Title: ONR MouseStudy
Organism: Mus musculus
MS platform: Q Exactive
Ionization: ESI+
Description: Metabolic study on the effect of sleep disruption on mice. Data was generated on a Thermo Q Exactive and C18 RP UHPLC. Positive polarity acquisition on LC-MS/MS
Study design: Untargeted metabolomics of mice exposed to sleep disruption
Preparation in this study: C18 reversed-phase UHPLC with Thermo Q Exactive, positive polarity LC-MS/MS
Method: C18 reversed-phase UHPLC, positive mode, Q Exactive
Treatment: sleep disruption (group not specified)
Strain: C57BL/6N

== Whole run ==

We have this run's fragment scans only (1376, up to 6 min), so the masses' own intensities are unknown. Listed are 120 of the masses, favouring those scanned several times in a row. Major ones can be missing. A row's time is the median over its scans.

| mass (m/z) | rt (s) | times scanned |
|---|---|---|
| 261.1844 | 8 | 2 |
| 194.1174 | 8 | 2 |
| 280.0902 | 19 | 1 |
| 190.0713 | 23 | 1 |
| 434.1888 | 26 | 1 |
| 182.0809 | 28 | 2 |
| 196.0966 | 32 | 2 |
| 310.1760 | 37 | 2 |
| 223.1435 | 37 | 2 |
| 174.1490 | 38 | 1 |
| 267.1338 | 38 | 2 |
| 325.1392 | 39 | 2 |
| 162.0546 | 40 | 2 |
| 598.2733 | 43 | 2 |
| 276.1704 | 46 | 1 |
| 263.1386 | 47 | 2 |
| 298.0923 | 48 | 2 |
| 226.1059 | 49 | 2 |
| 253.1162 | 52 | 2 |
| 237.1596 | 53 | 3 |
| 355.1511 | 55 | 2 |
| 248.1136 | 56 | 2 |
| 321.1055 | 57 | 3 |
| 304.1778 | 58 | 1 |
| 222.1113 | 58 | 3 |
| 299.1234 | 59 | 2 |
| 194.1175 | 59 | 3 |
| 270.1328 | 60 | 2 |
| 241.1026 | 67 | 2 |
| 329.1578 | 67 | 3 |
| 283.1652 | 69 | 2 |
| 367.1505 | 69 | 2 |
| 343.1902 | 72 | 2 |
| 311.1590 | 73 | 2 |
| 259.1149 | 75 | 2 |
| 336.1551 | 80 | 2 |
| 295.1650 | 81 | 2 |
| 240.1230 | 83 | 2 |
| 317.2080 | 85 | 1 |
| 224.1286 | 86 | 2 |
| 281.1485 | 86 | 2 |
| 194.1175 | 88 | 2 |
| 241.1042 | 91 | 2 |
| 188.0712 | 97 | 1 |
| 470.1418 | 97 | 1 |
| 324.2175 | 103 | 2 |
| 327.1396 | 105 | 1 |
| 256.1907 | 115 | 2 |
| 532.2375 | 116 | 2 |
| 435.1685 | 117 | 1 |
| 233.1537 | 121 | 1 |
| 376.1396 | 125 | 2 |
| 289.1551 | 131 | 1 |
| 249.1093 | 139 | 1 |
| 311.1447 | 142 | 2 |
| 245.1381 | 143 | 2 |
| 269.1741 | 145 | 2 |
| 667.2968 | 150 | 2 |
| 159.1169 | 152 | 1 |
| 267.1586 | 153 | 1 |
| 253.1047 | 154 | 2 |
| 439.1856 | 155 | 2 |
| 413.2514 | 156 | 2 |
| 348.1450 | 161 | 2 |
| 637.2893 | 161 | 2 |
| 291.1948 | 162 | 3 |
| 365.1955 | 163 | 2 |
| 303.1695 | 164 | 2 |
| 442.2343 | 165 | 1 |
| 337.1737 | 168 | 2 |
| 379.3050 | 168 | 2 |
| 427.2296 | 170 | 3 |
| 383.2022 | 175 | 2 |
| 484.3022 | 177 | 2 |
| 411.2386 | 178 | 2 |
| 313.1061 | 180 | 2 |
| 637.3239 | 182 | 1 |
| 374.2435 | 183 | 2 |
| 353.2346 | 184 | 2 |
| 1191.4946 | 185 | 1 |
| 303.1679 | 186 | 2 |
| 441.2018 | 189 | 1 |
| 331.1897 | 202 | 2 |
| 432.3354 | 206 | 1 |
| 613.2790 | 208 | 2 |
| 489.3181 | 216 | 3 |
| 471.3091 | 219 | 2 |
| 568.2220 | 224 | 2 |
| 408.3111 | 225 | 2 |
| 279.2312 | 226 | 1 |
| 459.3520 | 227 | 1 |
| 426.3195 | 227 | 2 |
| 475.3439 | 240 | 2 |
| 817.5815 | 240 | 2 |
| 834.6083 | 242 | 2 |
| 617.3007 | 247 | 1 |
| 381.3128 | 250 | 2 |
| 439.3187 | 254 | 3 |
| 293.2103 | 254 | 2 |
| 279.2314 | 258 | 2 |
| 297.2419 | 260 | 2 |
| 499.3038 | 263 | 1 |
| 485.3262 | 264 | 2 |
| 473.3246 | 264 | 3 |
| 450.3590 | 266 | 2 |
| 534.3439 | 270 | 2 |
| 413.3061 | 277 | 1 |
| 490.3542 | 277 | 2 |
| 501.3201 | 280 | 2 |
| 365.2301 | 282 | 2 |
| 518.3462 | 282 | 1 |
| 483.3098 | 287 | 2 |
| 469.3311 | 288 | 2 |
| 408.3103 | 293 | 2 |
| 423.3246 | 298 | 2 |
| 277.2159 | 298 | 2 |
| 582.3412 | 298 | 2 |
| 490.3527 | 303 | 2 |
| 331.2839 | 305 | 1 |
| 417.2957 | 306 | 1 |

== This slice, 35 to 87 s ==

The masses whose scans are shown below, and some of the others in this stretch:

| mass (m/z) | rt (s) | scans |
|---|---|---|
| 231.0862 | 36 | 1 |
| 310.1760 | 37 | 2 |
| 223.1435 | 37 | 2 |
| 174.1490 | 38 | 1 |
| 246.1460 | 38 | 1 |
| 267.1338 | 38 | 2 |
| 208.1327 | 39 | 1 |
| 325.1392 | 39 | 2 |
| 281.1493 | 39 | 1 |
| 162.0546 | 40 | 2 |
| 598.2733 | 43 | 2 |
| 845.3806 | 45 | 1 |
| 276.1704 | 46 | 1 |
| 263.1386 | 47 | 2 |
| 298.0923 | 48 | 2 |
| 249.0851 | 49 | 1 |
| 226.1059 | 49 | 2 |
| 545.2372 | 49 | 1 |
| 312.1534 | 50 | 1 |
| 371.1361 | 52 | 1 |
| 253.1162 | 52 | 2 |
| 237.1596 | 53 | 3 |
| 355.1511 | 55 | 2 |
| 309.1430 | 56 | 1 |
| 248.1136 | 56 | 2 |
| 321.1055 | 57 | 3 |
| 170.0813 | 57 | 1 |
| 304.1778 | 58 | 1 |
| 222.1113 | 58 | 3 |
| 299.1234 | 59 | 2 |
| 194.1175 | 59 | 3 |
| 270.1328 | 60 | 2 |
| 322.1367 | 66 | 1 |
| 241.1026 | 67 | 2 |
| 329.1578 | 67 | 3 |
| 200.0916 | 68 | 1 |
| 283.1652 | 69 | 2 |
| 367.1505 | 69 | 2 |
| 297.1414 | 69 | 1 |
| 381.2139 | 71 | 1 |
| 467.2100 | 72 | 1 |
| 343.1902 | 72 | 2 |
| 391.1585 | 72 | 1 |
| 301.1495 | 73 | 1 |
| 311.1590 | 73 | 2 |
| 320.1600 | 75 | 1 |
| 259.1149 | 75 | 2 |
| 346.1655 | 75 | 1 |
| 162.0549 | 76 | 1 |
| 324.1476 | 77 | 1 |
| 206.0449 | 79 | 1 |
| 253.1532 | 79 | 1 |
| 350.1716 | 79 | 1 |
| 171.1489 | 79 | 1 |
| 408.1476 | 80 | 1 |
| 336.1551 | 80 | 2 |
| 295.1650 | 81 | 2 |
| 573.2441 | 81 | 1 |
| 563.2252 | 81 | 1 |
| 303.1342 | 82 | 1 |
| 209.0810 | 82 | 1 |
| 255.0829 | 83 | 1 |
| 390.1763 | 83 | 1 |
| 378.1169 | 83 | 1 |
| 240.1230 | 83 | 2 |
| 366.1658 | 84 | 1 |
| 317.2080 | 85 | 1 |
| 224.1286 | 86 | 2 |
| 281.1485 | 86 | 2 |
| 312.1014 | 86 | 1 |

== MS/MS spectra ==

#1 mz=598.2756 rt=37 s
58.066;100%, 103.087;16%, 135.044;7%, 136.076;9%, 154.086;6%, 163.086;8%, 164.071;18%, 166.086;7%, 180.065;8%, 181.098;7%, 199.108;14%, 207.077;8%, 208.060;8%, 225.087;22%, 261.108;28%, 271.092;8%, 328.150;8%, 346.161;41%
Fragments with one fitting formula: 103.087 C4H11N2O+, 58.066 C3H8N+.

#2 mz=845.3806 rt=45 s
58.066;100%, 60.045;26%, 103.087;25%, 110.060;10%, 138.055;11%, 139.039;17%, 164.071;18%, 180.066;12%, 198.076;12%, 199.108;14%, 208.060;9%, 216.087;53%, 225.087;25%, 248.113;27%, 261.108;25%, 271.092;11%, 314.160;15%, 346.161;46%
Fragments with one fitting formula: 103.087 C4H11N2O+, 60.045 C2H6NO+, 58.066 C3H8N+.

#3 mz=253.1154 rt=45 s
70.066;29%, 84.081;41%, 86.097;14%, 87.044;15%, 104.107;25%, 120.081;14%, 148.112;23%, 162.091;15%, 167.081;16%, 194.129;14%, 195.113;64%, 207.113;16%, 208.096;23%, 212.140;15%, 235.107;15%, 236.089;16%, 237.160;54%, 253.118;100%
Best ion formula, uncertain: C12H17N2O4+.
Peaks: 70.066 = C4H8N+; 84.081 = C5H10N+; 86.097 = C5H12N+; 87.044 = C4H7O2+; 120.081 = C8H10N+; 148.112 = C10H14N+; 162.091 = C10H12NO+ (loss of C2H5NO3); 167.081 = C8H11N2O2+ (loss of C4H6O2); 195.113 = C10H15N2O2+ (loss of C2H2O2); 207.113 = C11H15N2O2+ (loss of CH2O2); 208.096 = C11H14NO3+ (loss of CH3NO); 235.107 = C12H15N2O3+ (loss of H2O); 253.118 = C12H17N2O4+ precursor

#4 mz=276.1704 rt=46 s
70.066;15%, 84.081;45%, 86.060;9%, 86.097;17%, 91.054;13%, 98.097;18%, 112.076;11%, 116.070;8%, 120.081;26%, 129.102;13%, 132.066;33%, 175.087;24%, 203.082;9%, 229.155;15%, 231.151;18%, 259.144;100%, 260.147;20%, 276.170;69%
Best ion formula, uncertain: C15H22N3O2+.
Peaks: 70.066 = C4H8N+; 84.081 = C5H10N+; 86.060 = C4H8NO+; 86.097 = C5H12N+; 91.054 = C7H7+; 98.097 = C6H12N+; 112.076 = C6H10NO+; 116.070 = C5H10NO2+; 120.081 = C8H10N+; 129.102 = C6H13N2O+; 175.087 = C10H11N2O+; 203.082 = C11H11N2O2+ (loss of C4H11N); 259.144 = C15H19N2O2+ (loss of NH3); 276.170 = C15H22N3O2+ precursor

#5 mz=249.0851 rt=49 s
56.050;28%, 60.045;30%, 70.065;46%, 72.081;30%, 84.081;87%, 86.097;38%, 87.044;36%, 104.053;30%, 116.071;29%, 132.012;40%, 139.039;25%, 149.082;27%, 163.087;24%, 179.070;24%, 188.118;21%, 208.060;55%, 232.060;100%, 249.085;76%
Best ion formula, uncertain: C12H13N2O4+.
Peaks: 56.050 = C3H6N+; 60.045 = C2H6NO+; 70.065 = C4H8N+; 87.044 = C4H7O2+; 139.039 = C7H7O3+; 163.087 = C9H11N2O+ (loss of C3H2O3); 179.070 = C10H11O3+ (loss of C2H2N2O); 208.060 = C10H10NO4+ (loss of C2H3N); 232.060 = C12H10NO4+ (loss of NH3); 249.085 = C12H13N2O4+ precursor

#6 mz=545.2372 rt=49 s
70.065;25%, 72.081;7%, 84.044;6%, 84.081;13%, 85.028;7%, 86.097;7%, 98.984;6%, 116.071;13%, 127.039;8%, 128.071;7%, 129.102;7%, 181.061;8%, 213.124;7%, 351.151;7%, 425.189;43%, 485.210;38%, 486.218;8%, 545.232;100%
Fragments with one fitting formula: 128.071 C6H10NO2+, 116.071 C5H10NO2+, 86.097 C5H12N+, 85.028 C4H5O2+, 84.081 C5H10N+, 84.044 C4H6NO+, 72.081 C4H10N+, 70.065 C4H8N+.

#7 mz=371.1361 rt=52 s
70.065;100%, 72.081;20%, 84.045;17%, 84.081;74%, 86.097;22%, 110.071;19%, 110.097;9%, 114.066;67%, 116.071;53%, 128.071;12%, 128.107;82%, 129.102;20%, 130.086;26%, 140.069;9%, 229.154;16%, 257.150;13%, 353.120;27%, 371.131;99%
Fragments with one fitting formula: 128.071 C6H10NO2+, 116.071 C5H10NO2+, 110.097 C7H12N+, 86.097 C5H12N+, 84.081 C5H10N+, 84.045 C4H6NO+, 72.081 C4H10N+, 70.065 C4H8N+.

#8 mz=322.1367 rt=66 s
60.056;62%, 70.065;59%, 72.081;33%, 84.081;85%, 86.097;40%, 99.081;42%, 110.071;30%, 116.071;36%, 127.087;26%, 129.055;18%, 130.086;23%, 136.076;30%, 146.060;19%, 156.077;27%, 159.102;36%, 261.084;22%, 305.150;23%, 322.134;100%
Candidate ion formulas, none certain: C13H21N3NaO5+ 0.12. Fragments with one fitting formula: 159.102 C8H15O3+, 136.076 C8H10NO+, 116.071 C5H10NO2+, 86.097 C5H12N+, 84.081 C5H10N+, 72.081 C4H10N+, 70.065 C4H8N+.

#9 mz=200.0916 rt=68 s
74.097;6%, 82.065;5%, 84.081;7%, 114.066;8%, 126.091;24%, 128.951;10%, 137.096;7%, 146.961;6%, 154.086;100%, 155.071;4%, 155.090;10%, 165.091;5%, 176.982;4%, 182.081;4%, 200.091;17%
Best ion formula, uncertain: C9H14NO4+.
Peaks: 82.065 = C5H8N+; 84.081 = C5H10N+; 126.091 = C7H12NO+ (loss of C2H2O3); 154.086 = C8H12NO2+ (loss of CH2O2); 155.071 = C8H11O3+ (loss of CH3NO); 182.081 = C9H12NO3+ (loss of H2O); 200.091 = C9H14NO4+ precursor

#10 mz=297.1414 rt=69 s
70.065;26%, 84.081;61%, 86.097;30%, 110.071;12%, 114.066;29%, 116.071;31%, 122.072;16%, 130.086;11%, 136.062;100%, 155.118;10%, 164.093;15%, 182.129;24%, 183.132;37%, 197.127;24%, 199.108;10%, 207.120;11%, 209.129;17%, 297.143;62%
Fragments with one fitting formula: 116.071 C5H10NO2+, 86.097 C5H12N+, 84.081 C5H10N+, 70.065 C4H8N+.

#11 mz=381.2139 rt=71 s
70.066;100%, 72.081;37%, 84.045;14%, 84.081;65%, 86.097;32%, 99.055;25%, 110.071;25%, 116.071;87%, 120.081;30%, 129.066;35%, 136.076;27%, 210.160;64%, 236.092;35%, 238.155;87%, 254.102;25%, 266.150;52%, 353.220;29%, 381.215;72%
Ion C18H29N4O5+, likely [M+H]+ of C18H28N4O5; structure open.
Peaks: 70.066 = C4H8N+; 72.081 = C4H10N+; 84.045 = C4H6NO+; 84.081 = C5H10N+; 86.097 = C5H12N+; 99.055 = C4H7N2O+; 110.071 = C5H8N3+; 116.071 = C5H10NO2+; 120.081 = C8H10N+; 129.066 = C5H9N2O2+; 136.076 = C8H10NO+; 210.160 = C11H20N3O+; 236.092 = C12H14NO4+; 238.155 = C12H20N3O2+; 254.102 = C12H16NO5+; 266.150 = C13H20N3O3+; 353.220 = C17H29N4O4+ (loss of CO); 381.215 = C18H29N4O5+ precursor

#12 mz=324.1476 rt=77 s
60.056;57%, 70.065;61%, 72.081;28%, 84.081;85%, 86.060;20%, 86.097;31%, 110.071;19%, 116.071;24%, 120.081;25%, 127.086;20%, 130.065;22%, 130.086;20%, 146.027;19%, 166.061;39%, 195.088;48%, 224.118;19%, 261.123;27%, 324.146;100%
Fragments with one fitting formula: 130.065 C9H8N+, 120.081 C8H10N+, 116.071 C5H10NO2+, 86.097 C5H12N+, 86.060 C4H8NO+, 84.081 C5H10N+, 72.081 C4H10N+, 70.065 C4H8N+.

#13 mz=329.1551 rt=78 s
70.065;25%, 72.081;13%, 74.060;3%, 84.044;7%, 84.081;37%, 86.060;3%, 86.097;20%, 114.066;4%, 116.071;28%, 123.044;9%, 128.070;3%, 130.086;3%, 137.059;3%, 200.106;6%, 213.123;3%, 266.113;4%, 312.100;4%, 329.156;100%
Candidate ion formulas, none certain: C11H25N2O9+ 0.31. Fragments with one fitting formula: 116.071 C5H10NO2+, 86.097 C5H12N+, 86.060 C4H8NO+, 84.081 C5H10N+, 84.044 C4H6NO+, 74.060 C3H8NO+, 72.081 C4H10N+, 70.065 C4H8N+.

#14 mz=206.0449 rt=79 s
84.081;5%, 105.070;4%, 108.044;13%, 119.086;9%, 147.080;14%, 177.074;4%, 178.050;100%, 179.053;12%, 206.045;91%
Likely xanthurenic acid, O=C(O)c1cc(O)c2cccc(O)c2n1 (C10H7NO4, [M+H]+).
Peaks: 108.044 = C6H6NO+ (loss of C4H2O3); 178.050 = C9H8NO3+ (loss of CO); 206.045 = C10H8NO4+ precursor
Possible structures for C10H7NO4 [M+H]+ (probability): 0.89 xanthurenic acid, O=C(O)c1cc(O)c2cccc(O)c2n1; 0.11 not listed

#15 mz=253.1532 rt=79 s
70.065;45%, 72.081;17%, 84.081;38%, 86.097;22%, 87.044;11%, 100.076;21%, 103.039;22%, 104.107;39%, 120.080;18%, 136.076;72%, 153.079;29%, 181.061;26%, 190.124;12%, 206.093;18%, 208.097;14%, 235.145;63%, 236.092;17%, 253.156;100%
Candidate ion formulas, none certain: C13H21N2O3+ 0.85. The first would be C13H20N2O3 as [M+H]+. Assuming C13H21N2O3+: assigned product ions: 235.145 C13H19N2O2+, 208.097 C11H14NO3+, 190.124 C12H16NO+, 181.061 C8H9N2O3+, 136.076 C8H10NO+, 120.080 C8H10N+, 104.107 C5H14NO+, 103.039 C4H7O3+, 100.076 C5H10NO+, 87.044 C4H7O2+, 86.097 C5H12N+, 84.081 C5H10N+, 72.081 C4H10N+, 70.065 C4H8N+.

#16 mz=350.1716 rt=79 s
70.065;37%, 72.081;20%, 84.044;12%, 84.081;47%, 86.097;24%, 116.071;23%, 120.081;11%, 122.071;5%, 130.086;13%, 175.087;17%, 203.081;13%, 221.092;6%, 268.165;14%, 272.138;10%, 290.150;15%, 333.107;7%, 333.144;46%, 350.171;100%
Ion C17H24N3O5+, likely [M+H]+ of C17H23N3O5; structure open.
Peaks: 70.065 = C4H8N+; 72.081 = C4H10N+; 84.044 = C4H6NO+; 84.081 = C5H10N+; 86.097 = C5H12N+; 116.071 = C5H10NO2+; 120.081 = C8H10N+; 122.071 = C6H8N3+; 130.086 = C6H12NO2+; 175.087 = C10H11N2O+; 203.081 = C11H11N2O2+; 221.092 = C11H13N2O3+; 268.165 = C13H22N3O3+ (loss of C4H2O2); 272.138 = C15H18N3O2+ (loss of C2H6O3); 290.150 = C15H20N3O3+ (loss of C2H4O2); 333.144 = C17H21N2O5+ (loss of NH3); 350.171 = C17H24N3O5+ precursor

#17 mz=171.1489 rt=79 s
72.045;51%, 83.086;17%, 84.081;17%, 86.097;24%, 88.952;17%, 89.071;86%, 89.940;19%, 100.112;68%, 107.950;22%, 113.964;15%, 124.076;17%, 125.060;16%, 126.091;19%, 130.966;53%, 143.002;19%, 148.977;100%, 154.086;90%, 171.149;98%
Best ion formula, uncertain: C9H19N2O+. This scan alone may not settle the call.

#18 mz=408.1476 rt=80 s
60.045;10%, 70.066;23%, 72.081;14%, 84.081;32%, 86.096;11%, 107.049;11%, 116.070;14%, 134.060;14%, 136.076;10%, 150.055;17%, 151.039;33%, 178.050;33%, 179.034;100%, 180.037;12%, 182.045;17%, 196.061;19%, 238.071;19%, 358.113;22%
Ion C16H26NO11+, likely [M+H]+ of C16H25NO11; structure open. Likely class: Organooxygen compounds.
Peaks: 60.045 = C2H6NO+; 70.066 = C4H8N+; 72.081 = C4H10N+; 84.081 = C5H10N+; 86.096 = C5H12N+; 107.049 = C7H7O+; 116.070 = C5H10NO2+; 134.060 = C8H8NO+; 136.076 = C8H10NO+; 150.055 = C8H8NO2+; 151.039 = C8H7O3+; 178.050 = C9H8NO3+; 179.034 = C9H7O4+; 182.045 = C8H8NO4+; 196.061 = C9H10NO4+; 358.113 = C15H20NO9+
Possible structures for C16H25NO11 [M+H]+ (probability): 0.08 COC1(C(=O)O)CC(O)C(NC(C)=O)C(C(OC(C)=O)C(O)COC(C)=O)O1 (in silico); 0.04 COC1(C(=O)O)CC(OC(C)=O)C(NC(C)=O)C(C(O)C(O)COC(C)=O)O1; 0.88 not listed

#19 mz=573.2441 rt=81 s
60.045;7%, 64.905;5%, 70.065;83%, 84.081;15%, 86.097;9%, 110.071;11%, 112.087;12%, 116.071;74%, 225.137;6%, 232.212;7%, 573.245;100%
Best ion formula, uncertain: C28H34N6NaO6+. Another ion of the same compound would help confirm this.
Peaks: 60.045 = C2H6NO+; 70.065 = C4H8N+; 84.081 = C5H10N+; 86.097 = C5H12N+; 110.071 = C5H8N3+; 112.087 = C5H10N3+; 116.071 = C5H10NO2+; 225.137 = C13H18N2Na+; 232.212 = C10H26N5O+; 573.245 = C28H34N6NaO6+ precursor

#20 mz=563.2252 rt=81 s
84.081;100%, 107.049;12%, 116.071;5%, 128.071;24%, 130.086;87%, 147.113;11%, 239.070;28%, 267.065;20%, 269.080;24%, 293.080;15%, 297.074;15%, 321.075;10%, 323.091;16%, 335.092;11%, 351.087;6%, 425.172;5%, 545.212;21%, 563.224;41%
Ion C27H35N2O11+, likely [M+H]+ of C27H34N2O11; structure open.
Peaks: 84.081 = C5H10N+; 107.049 = C7H7O+; 116.071 = C5H10NO2+; 128.071 = C6H10NO2+; 130.086 = C6H12NO2+; 147.113 = C6H15N2O2+; 239.070 = C15H11O3+; 267.065 = C16H11O4+; 269.080 = C16H13O4+; 293.080 = C18H13O4+; 297.074 = C17H13O5+; 323.091 = C19H15O5+; 425.172 = C23H25N2O6+; 545.212 = C27H33N2O10+ (loss of H2O); 563.224 = C27H35N2O11+ precursor

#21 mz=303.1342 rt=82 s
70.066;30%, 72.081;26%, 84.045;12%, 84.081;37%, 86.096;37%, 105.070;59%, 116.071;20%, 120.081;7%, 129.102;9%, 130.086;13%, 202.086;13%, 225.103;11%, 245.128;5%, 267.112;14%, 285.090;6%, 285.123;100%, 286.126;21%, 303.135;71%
Best ion formula, uncertain: C16H19N2O4+. This scan alone may not settle the call.
Peaks: 70.066 = C4H8N+; 72.081 = C4H10N+; 84.045 = C4H6NO+; 84.081 = C5H10N+; 86.096 = C5H12N+; 105.070 = C8H9+; 116.071 = C5H10NO2+; 120.081 = C8H10N+; 129.102 = C6H13N2O+; 130.086 = C6H12NO2+; 202.086 = C12H12NO2+; 225.103 = C14H13N2O+ (loss of C2H6O3); 245.128 = C14H17N2O2+ (loss of C2H2O2); 267.112 = C16H15N2O2+ (loss of 2 H2O); 285.123 = C16H17N2O3+ (loss of H2O); 303.135 = C16H19N2O4+ precursor

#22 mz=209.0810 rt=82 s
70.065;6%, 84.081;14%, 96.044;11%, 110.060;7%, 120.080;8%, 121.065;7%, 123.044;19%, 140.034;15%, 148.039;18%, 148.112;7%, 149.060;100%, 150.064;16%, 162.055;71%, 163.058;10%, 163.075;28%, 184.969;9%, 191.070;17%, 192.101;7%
Mass differences fit H2O to 191.070, CH2O2 to 163.075, C2H4O2 to 149.060. Fragments with one fitting formula: 140.034 C6H6NO3+, 70.065 C4H8N+.

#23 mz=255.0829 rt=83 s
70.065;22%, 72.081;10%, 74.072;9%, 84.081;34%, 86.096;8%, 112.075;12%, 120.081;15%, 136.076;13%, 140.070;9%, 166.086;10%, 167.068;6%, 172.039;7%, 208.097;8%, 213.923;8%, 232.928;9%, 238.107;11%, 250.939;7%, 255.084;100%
Fragments with one fitting formula: 74.072 C2H8N3+.

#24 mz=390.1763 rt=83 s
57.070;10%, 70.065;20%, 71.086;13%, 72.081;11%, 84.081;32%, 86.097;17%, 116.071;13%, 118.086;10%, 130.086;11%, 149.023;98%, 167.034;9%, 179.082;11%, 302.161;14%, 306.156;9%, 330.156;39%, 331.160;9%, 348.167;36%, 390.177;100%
Mass differences fit C2H2O to 348.167, C2H4O2 to 330.156. Fragments with one fitting formula: 118.086 C5H12NO2+, 116.071 C5H10NO2+, 86.097 C5H12N+, 84.081 C5H10N+, 72.081 C4H10N+, 71.086 C5H11+, 70.065 C4H8N+, 57.070 C4H9+.

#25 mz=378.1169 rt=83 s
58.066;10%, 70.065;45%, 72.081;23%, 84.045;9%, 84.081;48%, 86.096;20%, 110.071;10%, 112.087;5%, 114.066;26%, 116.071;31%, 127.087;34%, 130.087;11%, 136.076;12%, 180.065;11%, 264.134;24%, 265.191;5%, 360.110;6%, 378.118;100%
Fragments with one fitting formula: 130.087 C6H12NO2+, 116.071 C5H10NO2+, 86.096 C5H12N+, 84.081 C5H10N+, 84.045 C4H6NO+, 72.081 C4H10N+, 70.065 C4H8N+, 58.066 C3H8N+.

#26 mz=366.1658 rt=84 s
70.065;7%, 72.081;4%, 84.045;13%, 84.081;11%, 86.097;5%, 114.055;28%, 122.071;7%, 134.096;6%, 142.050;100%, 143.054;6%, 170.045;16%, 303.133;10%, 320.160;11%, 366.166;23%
Best ion formula, uncertain: C17H24N3O6+. This scan alone may not settle the call.
Peaks: 70.065 = C4H8N+; 72.081 = C4H10N+; 84.045 = C4H6NO+; 84.081 = C5H10N+; 86.097 = C5H12N+; 114.055 = C5H8NO2+; 122.071 = C6H8N3+; 134.096 = C9H12N+; 142.050 = C6H8NO3+; 170.045 = C7H8NO4+; 303.133 = C16H19N2O4+ (loss of CH5NO2); 320.160 = C16H22N3O4+ (loss of CH2O2); 366.166 = C17H24N3O6+ precursor

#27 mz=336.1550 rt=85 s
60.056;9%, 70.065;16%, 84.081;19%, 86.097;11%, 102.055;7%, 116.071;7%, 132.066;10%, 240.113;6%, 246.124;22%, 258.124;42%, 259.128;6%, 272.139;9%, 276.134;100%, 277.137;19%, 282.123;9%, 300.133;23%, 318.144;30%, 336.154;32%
Ion C16H22N3O5+, likely [M+H]+ of C16H21N3O5; structure open. This scan alone may not settle the call.
Peaks: 70.065 = C4H8N+; 84.081 = C5H10N+; 86.097 = C5H12N+; 102.055 = C4H8NO2+; 116.071 = C5H10NO2+; 132.066 = C5H10NO3+; 240.113 = C14H14N3O+; 246.124 = C13H16N3O2+ (loss of C3H6O3); 258.124 = C14H16N3O2+ (loss of C2H6O3); 272.139 = C15H18N3O2+ (loss of CH2O2 + H2O); 276.134 = C14H18N3O3+ (loss of C2H4O2); 282.123 = C16H16N3O2+ (loss of 3 H2O); 300.133 = C16H18N3O3+ (loss of 2 H2O); 318.144 = C16H20N3O4+ (loss of H2O); 336.154 = C16H22N3O5+ precursor
Possible structures for C16H21N3O5 [M+H]+ (probability): 0.06 NCC(=O)NC(Cc1ccccc1)C(=O)N1CC(O)CC1C(=O)O (in silico); 0.04 NC(Cc1ccccc1)C(=O)NCC(=O)N1CC(O)CC1C(=O)O (in silico); 0.90 not listed

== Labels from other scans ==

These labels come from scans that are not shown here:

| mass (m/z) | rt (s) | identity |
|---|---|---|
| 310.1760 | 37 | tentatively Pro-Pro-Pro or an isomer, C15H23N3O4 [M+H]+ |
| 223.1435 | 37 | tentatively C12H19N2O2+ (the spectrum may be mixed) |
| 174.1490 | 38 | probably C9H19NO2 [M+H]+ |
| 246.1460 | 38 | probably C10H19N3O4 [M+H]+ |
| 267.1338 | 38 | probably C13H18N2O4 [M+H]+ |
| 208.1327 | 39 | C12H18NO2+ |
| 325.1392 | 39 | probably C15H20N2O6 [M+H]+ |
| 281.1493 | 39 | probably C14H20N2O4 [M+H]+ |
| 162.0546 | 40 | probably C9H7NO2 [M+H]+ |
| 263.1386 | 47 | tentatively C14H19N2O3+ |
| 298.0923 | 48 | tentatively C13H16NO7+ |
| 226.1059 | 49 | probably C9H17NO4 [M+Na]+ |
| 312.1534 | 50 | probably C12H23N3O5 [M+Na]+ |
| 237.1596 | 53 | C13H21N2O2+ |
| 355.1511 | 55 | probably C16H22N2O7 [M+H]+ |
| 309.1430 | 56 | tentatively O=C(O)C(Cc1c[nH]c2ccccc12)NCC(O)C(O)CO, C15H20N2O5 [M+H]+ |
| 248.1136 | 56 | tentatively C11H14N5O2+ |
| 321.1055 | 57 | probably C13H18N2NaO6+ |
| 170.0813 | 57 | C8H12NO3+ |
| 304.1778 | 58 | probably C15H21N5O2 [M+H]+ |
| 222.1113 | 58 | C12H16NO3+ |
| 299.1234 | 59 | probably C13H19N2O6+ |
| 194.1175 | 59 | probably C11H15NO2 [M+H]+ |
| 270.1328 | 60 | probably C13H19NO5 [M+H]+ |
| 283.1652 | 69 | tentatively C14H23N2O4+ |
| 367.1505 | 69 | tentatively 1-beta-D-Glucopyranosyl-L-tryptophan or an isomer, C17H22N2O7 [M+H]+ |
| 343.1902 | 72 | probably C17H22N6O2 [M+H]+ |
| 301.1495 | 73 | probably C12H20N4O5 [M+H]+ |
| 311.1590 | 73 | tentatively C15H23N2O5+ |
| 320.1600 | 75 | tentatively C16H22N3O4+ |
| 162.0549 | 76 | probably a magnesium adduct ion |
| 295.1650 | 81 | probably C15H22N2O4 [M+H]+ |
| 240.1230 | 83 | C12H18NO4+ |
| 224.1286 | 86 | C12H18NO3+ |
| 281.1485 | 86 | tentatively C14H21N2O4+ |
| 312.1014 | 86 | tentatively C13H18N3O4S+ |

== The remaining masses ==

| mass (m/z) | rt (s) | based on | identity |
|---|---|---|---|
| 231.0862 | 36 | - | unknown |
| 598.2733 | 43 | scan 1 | unknown |
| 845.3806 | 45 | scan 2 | unknown |
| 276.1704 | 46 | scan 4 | tentatively C15H22N3O2+ |
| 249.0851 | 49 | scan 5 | tentatively C12H13N2O4+ |
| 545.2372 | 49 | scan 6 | unknown |
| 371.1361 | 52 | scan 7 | unknown |
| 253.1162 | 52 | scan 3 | tentatively C12H17N2O4+ |
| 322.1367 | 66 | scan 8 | unknown |
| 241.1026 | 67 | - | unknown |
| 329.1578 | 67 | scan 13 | unknown |
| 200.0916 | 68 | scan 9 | tentatively C9H14NO4+ |
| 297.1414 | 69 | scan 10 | unknown |
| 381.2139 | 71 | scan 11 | probably C18H28N4O5 [M+H]+ |
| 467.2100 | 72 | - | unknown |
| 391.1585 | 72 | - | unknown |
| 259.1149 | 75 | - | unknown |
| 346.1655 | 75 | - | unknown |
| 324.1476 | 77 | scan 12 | unknown |
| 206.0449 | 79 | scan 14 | likely xanthurenic acid, C10H7NO4 [M+H]+ |
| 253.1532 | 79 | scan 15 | unknown |
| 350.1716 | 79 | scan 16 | probably C17H23N3O5 [M+H]+ |
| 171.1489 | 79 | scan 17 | tentatively C9H19N2O+ |
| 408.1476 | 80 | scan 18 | probably C16H25NO11 [M+H]+ |
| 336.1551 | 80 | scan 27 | probably C16H21N3O5 [M+H]+ |
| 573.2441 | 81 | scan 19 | tentatively C28H34N6NaO6+ |
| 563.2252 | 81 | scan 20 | probably C27H34N2O11 [M+H]+ |
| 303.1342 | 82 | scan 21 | tentatively C16H19N2O4+ |
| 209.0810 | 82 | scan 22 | unknown |
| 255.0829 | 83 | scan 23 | unknown |
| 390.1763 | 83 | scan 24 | unknown |
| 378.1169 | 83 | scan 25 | unknown |
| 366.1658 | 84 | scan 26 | tentatively C17H24N3O6+ |
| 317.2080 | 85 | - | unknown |